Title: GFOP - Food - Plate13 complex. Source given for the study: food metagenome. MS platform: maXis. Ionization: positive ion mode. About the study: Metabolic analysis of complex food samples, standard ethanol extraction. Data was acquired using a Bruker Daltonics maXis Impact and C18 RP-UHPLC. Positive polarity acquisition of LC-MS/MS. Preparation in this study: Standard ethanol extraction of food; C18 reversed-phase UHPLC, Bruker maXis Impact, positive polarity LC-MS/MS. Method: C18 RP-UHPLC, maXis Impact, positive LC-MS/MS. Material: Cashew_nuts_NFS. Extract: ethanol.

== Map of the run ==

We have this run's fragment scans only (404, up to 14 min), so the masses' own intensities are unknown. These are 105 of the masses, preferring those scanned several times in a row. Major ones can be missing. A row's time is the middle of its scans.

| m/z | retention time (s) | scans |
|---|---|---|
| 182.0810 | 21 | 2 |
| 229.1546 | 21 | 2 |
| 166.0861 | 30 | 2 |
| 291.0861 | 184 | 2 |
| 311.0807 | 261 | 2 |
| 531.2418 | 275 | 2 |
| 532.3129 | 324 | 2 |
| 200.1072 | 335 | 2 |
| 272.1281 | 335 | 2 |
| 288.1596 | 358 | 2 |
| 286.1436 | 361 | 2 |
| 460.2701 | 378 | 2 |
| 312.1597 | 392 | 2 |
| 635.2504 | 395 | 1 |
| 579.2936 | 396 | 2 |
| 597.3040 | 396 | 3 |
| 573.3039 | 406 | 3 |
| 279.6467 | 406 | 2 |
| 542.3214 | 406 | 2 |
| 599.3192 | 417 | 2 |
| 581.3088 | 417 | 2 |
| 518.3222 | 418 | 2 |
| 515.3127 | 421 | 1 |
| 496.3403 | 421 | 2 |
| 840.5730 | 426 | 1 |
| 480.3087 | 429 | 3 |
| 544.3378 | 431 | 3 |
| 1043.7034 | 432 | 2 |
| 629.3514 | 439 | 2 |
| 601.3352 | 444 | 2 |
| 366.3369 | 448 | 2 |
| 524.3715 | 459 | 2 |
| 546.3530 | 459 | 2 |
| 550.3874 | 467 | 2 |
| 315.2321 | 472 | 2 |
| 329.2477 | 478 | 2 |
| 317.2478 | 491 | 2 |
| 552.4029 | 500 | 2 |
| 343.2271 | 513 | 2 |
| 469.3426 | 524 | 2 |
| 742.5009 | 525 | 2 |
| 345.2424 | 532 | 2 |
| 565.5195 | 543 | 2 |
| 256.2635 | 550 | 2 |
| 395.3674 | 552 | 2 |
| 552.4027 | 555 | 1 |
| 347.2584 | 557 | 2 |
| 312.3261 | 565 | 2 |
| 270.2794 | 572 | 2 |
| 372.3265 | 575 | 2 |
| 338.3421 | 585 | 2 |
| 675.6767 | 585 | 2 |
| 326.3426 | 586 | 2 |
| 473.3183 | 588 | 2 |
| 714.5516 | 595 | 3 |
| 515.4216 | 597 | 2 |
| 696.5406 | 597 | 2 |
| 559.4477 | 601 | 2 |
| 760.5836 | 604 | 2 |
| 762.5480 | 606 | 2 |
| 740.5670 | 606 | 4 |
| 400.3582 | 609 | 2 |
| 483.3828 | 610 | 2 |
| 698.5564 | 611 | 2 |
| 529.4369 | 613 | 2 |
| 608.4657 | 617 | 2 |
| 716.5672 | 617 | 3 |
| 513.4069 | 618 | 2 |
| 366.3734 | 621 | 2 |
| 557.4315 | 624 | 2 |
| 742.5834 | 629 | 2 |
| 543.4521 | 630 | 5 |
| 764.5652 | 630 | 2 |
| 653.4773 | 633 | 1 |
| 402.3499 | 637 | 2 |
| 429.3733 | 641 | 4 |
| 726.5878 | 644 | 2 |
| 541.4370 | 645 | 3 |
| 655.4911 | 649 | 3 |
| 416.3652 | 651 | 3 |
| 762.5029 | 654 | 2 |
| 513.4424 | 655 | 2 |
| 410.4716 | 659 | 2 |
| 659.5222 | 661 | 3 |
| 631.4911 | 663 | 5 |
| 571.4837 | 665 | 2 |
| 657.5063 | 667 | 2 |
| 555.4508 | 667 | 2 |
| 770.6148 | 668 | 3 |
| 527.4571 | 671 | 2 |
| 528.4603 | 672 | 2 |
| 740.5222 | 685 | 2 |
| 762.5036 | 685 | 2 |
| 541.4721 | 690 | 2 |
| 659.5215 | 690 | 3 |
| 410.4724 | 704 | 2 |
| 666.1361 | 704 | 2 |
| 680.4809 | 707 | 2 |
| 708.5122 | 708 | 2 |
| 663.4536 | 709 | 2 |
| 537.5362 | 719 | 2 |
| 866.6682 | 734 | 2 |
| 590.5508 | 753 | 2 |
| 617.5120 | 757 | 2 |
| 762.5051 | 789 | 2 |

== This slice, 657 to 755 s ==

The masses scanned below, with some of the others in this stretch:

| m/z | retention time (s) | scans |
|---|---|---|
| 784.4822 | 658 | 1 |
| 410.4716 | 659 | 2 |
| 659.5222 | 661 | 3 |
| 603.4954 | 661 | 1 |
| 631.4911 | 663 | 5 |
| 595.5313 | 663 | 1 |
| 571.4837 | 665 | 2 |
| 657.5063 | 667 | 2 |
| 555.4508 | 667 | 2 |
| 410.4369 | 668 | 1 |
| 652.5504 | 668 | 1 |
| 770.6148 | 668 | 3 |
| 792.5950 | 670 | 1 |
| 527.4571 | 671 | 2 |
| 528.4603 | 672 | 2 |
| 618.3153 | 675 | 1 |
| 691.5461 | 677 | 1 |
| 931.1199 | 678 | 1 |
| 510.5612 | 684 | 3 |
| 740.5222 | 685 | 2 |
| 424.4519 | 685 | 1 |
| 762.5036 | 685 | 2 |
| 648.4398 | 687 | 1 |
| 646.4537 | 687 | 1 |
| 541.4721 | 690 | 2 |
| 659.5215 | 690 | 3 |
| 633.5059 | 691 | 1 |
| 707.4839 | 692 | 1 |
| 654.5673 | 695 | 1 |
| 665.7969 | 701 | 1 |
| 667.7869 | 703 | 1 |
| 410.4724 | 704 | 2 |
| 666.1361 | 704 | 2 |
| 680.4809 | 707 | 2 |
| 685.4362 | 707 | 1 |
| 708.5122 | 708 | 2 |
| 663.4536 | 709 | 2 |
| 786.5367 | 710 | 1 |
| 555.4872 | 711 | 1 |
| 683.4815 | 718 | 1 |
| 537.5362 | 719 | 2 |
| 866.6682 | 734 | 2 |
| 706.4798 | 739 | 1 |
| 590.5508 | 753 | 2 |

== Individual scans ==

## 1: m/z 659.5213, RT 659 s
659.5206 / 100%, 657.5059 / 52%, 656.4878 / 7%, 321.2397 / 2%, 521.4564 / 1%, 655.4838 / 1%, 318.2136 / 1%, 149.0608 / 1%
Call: The ion is C39H72NaO6+.

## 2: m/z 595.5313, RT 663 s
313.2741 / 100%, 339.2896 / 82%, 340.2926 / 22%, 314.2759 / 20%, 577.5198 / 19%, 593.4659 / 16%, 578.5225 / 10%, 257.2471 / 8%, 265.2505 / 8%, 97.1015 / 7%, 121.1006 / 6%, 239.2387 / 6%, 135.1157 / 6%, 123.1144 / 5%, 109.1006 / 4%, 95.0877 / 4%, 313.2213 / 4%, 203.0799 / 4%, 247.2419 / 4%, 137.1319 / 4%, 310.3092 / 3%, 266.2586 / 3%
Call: Ion formula probably C37H71O5+.
Fragment ions: m/z 97.1015 C7H13+ | m/z 109.1006 C8H13+ | m/z 121.1006 C9H13+ | m/z 135.1157 C10H15+ | m/z 257.2471 C16H33O2+ | m/z 313.2741 C19H37O3+ | m/z 339.2896 C21H39O3+ | m/z 577.5198 C37H69O4+

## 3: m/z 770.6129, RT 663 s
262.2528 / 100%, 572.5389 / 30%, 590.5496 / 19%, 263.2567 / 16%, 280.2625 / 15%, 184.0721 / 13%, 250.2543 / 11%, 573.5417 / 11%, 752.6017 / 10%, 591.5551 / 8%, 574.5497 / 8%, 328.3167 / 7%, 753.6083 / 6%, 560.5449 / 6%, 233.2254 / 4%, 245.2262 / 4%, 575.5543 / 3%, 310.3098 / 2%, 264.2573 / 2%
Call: [M+H]+ of HexCer 38:2;O3, C44H83NO9. Confidence 0.99.
Fragment ions: m/z 233.2254 C17H29+ | m/z 262.2528 C18H32N+ | m/z 280.2625 C18H34NO+ | m/z 572.5389 C38H70NO2+ | m/z 590.5496 C38H72NO3+ | m/z 752.6017 C44H82NO8+

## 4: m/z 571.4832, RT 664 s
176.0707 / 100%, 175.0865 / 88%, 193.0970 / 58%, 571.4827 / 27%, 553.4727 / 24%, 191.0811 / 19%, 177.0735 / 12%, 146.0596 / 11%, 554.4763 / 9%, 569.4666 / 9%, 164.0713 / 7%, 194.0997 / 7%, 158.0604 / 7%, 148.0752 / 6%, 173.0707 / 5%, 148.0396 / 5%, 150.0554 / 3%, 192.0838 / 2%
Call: Ion C36H63N2O3+, likely [M+H]+ of C36H62N2O3; structure open. Confidence 0.82. Class: Indoles and derivatives.
Fragment ions: m/z 146.0596 C9H8NO+ | m/z 148.0396 C8H6NO2+ | m/z 148.0752 C9H10NO+ | m/z 158.0604 C10H8NO+ | m/z 164.0713 C9H10NO2+ | m/z 173.0707 C10H9N2O+ | m/z 175.0865 C10H11N2O+ | m/z 176.0707 C10H10NO2+ | m/z 191.0811 C10H11N2O2+ | m/z 193.0970 C10H13N2O2+ | m/z 553.4727 C36H61N2O2+ | m/z 571.4827 C36H63N2O3+ (precursor)
Candidates for C36H62N2O3 [M+H]+, with the chance of each: CCCCCCCCCCCCCCCCCCCCCCCCCC(=O)NCCc1c[nH]c2ccc(O)c(O)c12 (in silico): 11% | CCCCCCCCCCCCCCCCCCCCCCCCCC(=O)NCCc1c[nH]c2cc(O)c(O)cc12 (in silico): 8% | CCCCCCCCCCCCCCCCCCCCCCCCCC(=O)NCCc1c[nH]c2c(O)cc(O)cc12 (in silico): 3% | something else: 78%

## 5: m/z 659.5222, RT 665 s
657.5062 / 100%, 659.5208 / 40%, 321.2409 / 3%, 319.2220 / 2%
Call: The ion is C39H72NaO6+.

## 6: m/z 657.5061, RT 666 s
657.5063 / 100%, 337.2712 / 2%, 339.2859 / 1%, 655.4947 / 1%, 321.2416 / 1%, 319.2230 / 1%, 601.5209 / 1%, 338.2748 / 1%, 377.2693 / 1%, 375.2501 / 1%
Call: Ion C39H70NaO6+, likely [M+Na]+ of C39H70O6; structure open. Confidence 0.93.
Fragment ions: m/z 319.2230 C18H32NaO3+ | m/z 321.2416 C20H33O3+ | m/z 337.2712 C19H38NaO3+ | m/z 339.2859 C19H40NaO3+ | m/z 375.2501 C21H36NaO4+ | m/z 377.2693 C23H37O4+ | m/z 657.5063 C39H70NaO6+ (precursor)

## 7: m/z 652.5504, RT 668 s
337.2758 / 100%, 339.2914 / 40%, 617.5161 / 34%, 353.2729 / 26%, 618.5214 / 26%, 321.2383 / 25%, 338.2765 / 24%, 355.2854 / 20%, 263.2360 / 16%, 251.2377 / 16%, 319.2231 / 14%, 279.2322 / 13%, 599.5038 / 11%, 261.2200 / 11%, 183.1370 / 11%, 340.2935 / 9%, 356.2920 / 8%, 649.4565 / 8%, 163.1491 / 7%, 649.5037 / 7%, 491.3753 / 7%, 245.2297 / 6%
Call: Appears at about the same time as scan 6, and the two masses fit one molecule, C39H70O6, as [M+Na]+ there and [M+NH4]+ here. So this ion is probably C39H74NO6+.
Fragment ions: m/z 183.1370 C11H19O2+ | m/z 261.2200 C18H29O+ | m/z 263.2360 C18H31O+ | m/z 279.2322 C18H31O2+ | m/z 337.2758 C24H35N+• | m/z 339.2914 C24H37N+• | m/z 355.2854 C24H37NO+• | m/z 599.5038 C39H67O4+ | m/z 618.5214 C39H70O5+•

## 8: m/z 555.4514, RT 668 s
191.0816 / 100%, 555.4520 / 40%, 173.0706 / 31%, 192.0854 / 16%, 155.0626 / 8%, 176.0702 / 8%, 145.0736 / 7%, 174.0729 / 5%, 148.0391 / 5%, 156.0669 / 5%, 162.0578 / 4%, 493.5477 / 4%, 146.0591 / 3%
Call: Ion formula probably C35H59N2O3+. Confidence 0.67.
Fragment ions: m/z 148.0391 C8H6NO2+ | m/z 173.0706 C10H9N2O+ | m/z 176.0702 C10H10NO2+ | m/z 191.0816 C10H11N2O2+ | m/z 555.4520 C35H59N2O3+ (precursor)

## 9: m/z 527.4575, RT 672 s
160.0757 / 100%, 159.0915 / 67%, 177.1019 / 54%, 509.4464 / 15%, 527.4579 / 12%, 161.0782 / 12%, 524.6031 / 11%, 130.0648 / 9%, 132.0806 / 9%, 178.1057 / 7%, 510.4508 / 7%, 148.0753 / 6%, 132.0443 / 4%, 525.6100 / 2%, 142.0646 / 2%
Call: Likely N-lignoceroyl-5-hydroxytryptamide, CCCCCCCCCCCCCCCCCCCCCCCC(=O)NCCc1c[nH]c2ccc(O)cc12 or a close isomer (C34H58N2O2, [M+H]+). Confidence 0.79. Class: Indoles and derivatives.
Fragment ions: m/z 130.0648 C9H8N+ | m/z 132.0806 C9H10N+ | m/z 148.0753 C9H10NO+ | m/z 159.0915 C10H11N2+ | m/z 160.0757 C10H10NO+ | m/z 177.1019 C10H13N2O+ | m/z 509.4464 C34H57N2O+ | m/z 527.4579 C34H59N2O2+ (precursor)

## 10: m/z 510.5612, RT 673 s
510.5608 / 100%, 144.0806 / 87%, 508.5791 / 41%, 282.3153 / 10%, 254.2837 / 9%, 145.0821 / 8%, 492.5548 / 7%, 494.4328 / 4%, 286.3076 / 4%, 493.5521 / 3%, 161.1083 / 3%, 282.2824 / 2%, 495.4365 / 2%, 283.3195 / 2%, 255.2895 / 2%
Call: Ion formula probably C34H72NO+.

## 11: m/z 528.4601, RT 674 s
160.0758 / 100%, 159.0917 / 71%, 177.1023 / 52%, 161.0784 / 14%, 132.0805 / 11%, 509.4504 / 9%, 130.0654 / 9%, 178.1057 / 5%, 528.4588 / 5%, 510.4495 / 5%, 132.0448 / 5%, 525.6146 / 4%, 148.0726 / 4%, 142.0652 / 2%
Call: Likely N-lignoceroyl-5-hydroxytryptamide, CCCCCCCCCCCCCCCCCCCCCCCC(=O)NCCc1c[nH]c2ccc(O)cc12 or a close isomer (C34H58N2O2, [M+H]+). Confidence 0.71. Class: Indoles and derivatives. The selected precursor is its M+1 isotope peak.

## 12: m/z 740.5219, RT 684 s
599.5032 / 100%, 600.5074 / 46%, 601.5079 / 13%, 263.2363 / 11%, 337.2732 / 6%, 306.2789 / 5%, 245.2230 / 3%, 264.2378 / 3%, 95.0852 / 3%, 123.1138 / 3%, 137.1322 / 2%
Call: [M+H]+ of PE 36:4, C41H74NO8P (rule-based lipid annotation).
Fragment ions: m/z 263.2363 C18H31O+ | m/z 306.2789 C20H36NO+ | m/z 337.2732 C21H37O3+ | m/z 599.5032 C39H67O4+

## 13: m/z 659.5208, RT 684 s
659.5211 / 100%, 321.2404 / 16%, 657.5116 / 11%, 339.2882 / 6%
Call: Ion formula probably C39H72NaO6+. This scan alone may not settle the call. Confidence 0.70.
Fragment ions: m/z 321.2404 C18H34NaO3+ | m/z 339.2882 C21H39O3+ | m/z 659.5211 C39H72NaO6+ (precursor)

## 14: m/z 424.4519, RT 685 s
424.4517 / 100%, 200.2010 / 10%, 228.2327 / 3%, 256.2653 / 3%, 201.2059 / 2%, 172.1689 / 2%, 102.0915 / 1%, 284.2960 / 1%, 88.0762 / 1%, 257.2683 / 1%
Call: Ion C28H58NO+, likely [M+H]+ of C28H57NO; structure open. Confidence 0.98. Class: Fatty Acyls.
Fragment ions: m/z 88.0762 C4H10NO+ | m/z 102.0915 C5H12NO+ | m/z 172.1689 C10H22NO+ | m/z 200.2010 C12H26NO+ | m/z 228.2327 C14H30NO+ | m/z 424.4517 C28H58NO+ (precursor)
Candidates for C28H57NO [M+H]+, with the chance of each: N-hexadecyldodecanamide, CCCCCCCCCCCCCCCCNC(=O)CCCCCCCCCCC: 46% | N-dodecylhexadecanamide, CCCCCCCCCCCCCCCC(=O)NCCCCCCCCCCCC: 14% | N-octadecyldecanamide, CCCCCCCCCCCCCCCCCCNC(=O)CCCCCCCCC: 7% | N-octylicosanamide, CCCCCCCCCCCCCCCCCCCC(=O)NCCCCCCCC: 4% | N-tetradecyltetradecanamide, CCCCCCCCCCCCCCNC(=O)CCCCCCCCCCCCC: 3% | something else: 26%

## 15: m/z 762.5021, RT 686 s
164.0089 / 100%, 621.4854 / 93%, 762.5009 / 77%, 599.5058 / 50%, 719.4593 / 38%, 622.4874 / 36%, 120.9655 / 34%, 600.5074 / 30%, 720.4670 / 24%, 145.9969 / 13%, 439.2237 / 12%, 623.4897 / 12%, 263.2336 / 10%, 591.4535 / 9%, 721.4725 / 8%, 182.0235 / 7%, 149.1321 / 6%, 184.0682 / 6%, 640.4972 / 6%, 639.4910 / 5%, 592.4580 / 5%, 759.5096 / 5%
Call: Appears at about the same time as scan 12, and together they fit one molecule, C41H74NO8P, as [M+H]+ there and [M+Na]+ here. So this ion is probably C41H74NNaO8P+.
Fragment ions: m/z 145.9969 C2H6NNaO3P+ | m/z 149.1321 C11H17+ | m/z 164.0089 C2H8NNaO4P+ | m/z 263.2336 C16H32NaO+ | m/z 439.2237 C23H36O6P+ | m/z 591.4535 C36H64O4P+ | m/z 719.4593 C39H69NaO8P+ | m/z 720.4670 C39H70NaO8P+• | m/z 762.5009 C41H74NNaO8P+ (precursor)

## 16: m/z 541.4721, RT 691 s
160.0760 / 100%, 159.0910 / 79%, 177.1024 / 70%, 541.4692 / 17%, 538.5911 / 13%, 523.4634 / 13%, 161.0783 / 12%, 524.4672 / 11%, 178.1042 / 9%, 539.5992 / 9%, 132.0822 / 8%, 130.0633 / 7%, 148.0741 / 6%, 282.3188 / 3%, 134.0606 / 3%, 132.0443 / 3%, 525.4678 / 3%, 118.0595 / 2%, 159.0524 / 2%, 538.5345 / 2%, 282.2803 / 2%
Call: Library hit: CCCCCCCCCCCCCCCCCCCCCCCCC(=O)NCCc1c[nH]c2ccc(O)cc12; C35H60N2O2; [M+H]+. Chain isomers are possible.
Fragment ions: m/z 132.0443 C8H6NO+ | m/z 134.0606 C8H8NO+ | m/z 159.0910 C10H11N2+ | m/z 160.0760 C10H10NO+ | m/z 177.1024 C10H13N2O+ | m/z 523.4634 C35H59N2O+ | m/z 524.4672 C35H60N2O+• | m/z 541.4692 C35H61N2O2+ (precursor)

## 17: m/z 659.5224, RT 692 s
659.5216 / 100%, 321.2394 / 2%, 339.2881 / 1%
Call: Ion formula probably C39H72NaO6+. This scan alone may not settle the call. Confidence 0.71.
Fragment ions: m/z 321.2394 C18H34NaO3+ | m/z 339.2881 C21H39O3+ | m/z 659.5216 C39H72NaO6+ (precursor)

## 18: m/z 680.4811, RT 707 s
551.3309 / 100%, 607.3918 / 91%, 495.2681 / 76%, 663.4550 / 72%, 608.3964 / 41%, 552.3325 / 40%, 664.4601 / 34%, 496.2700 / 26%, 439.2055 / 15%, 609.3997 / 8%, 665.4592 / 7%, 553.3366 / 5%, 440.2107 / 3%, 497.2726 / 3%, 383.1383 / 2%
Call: Ion formula probably C42H67NO4P+.

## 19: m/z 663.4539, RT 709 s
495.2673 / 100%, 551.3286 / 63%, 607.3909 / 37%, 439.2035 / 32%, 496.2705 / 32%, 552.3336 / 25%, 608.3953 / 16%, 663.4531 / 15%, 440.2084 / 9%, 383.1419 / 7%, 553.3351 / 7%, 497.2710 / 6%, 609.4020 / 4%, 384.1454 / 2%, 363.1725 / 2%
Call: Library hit: Tris(2,4-di-tert-butylphenyl)phosphate; C42H63O4P; [M+H]+; CC(C)(C)c1ccc(OP(=O)(Oc2ccc(C(C)(C)C)cc2C(C)(C)C)Oc2ccc(C(C)(C)C)cc2C(C)(C)C)c(C(C)(C)C)c1. Compound class: Organic phosphoric acids and derivatives.
Fragment ions: m/z 439.2035 C26H32O4P+ | m/z 551.3286 C34H48O4P+ | m/z 607.3909 C38H56O4P+ | m/z 663.4531 C42H64O4P+ (precursor)

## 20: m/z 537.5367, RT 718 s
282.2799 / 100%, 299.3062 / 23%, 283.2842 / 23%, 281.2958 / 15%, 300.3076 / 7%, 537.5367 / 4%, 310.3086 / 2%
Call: Tentatively N-[2-(hexadecanoylamino)ethyl]hexadecanamide, CCCCCCCCCCCCCCCC(=O)NCCNC(=O)CCCCCCCCCCCCCCC or a related isomer (C34H68N2O2, [M+H]+). Confidence 0.68. Class: Fatty Acyls.
Fragment ions: m/z 281.2958 C18H37N2+ | m/z 282.2799 C18H36NO+ | m/z 299.3062 C18H39N2O+ | m/z 537.5367 C34H69N2O2+ (precursor)

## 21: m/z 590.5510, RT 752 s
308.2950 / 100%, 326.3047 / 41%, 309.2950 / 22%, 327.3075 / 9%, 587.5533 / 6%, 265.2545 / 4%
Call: Tentatively 2-[(9Z)-octadecenoylamino]ethyl (9Z)-octadecenoate, CCCCCCCCC=CCCCCCCCC(=O)NCCOC(=O)CCCCCCCC=CCCCCCCCC or a related isomer (C38H71NO3, [M+H]+). Confidence 0.61. Class: Fatty Acyls.
Fragment ions: m/z 308.2950 C20H38NO+ | m/z 326.3047 C20H40NO2+

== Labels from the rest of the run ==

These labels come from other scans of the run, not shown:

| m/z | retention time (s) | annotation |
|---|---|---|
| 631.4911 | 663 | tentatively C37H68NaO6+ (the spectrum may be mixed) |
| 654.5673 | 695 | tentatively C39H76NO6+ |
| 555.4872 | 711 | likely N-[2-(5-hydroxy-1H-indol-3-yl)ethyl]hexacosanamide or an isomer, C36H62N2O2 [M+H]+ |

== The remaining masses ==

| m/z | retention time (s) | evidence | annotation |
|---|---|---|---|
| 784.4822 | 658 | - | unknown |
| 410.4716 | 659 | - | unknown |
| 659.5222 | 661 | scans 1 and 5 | probably C39H72NaO6+ |
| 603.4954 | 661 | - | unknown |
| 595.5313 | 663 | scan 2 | tentatively C37H71O5+ |
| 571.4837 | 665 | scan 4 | probably C36H62N2O3 [M+H]+ |
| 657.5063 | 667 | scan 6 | probably C39H70O6 [M+Na]+ |
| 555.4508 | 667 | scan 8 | tentatively C35H59N2O3+ |
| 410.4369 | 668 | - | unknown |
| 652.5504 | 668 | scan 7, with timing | probably [M+NH4]+ of the molecule that gives 657.5063 (C39H70O6) |
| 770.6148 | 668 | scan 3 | HexCer 38:2;O3, C44H83NO9 [M+H]+ |
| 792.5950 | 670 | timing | probably [M+Na]+ of the molecule that gives 770.6148 (HexCer 38:2;O3) |
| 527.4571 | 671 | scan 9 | likely N-lignoceroyl-5-hydroxytryptamide or an isomer, C34H58N2O2 [M+H]+ |
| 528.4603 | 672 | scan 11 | perhaps an isotope peak of C34H59N2O2+ |
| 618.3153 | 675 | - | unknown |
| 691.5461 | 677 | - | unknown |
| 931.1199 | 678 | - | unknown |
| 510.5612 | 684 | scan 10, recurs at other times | tentatively C34H72NO+ (perhaps background, or a peak's tail) |
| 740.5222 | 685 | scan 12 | PE 36:4, C41H74NO8P [M+H]+ |
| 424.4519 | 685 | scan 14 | probably C28H57NO [M+H]+ |
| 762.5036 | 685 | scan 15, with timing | probably [M+Na]+ of the molecule that gives 740.5222 (PE 36:4) |
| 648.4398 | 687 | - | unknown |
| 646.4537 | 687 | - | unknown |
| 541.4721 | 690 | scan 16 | putatively CCCCCCCCCCCCCCCCCCCCCCCCC(=O)NCCc1c[nH]c2ccc(O)cc12 or an isomer, C35H60N2O2 [M+H]+ |
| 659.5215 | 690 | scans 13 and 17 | tentatively C39H72NaO6+ |
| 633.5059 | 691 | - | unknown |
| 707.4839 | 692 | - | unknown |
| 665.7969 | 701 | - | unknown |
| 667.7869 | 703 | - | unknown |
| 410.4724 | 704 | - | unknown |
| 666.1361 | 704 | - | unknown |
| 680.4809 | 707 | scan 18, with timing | probably [M+NH4]+ of the molecule that gives 663.4536 (putatively Tris(2,4-di-tert-butylphenyl)phosphate), usually a lab contaminant |
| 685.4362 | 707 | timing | probably [M+Na]+ of the molecule that gives 663.4536 (putatively Tris(2,4-di-tert-butylphenyl)phosphate), usually a lab contaminant |
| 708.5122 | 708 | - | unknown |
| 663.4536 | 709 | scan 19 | putatively Tris(2,4-di-tert-butylphenyl)phosphate, C42H63O4P [M+H]+, usually a lab contaminant |
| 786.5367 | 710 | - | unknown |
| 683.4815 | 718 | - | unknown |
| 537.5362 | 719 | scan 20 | tentatively N-[2-(hexadecanoylamino)ethyl]hexadecanamide or an isomer, C34H68N2O2 [M+H]+, usually a lab contaminant |
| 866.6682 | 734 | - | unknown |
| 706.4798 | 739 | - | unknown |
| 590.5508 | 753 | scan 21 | tentatively 2-[(9Z)-octadecenoylamino]ethyl (9Z)-octadecenoate or an isomer, C38H71NO3 [M+H]+ |

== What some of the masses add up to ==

- At 667 s, 2 masses probably come from one molecule, C39H70O6: 657.5063 [M+Na]+ and 652.5504 [M+NH4]+.
- At 668 s, 2 masses probably come from one molecule, HexCer 38:2;O3 (C44H83NO9): 770.6148 [M+H]+ and 792.5950 [M+Na]+.
- At 685 s, 2 masses probably come from one molecule, PE 36:4 (C41H74NO8P): 740.5222 [M+H]+ and 762.5036 [M+Na]+.
- At 709 s, 3 masses probably come from one molecule, putatively Tris(2,4-di-tert-butylphenyl)phosphate (C42H63O4P), usually a lab contaminant: 663.4536 [M+H]+, 685.4362 [M+Na]+ and 680.4809 [M+NH4]+.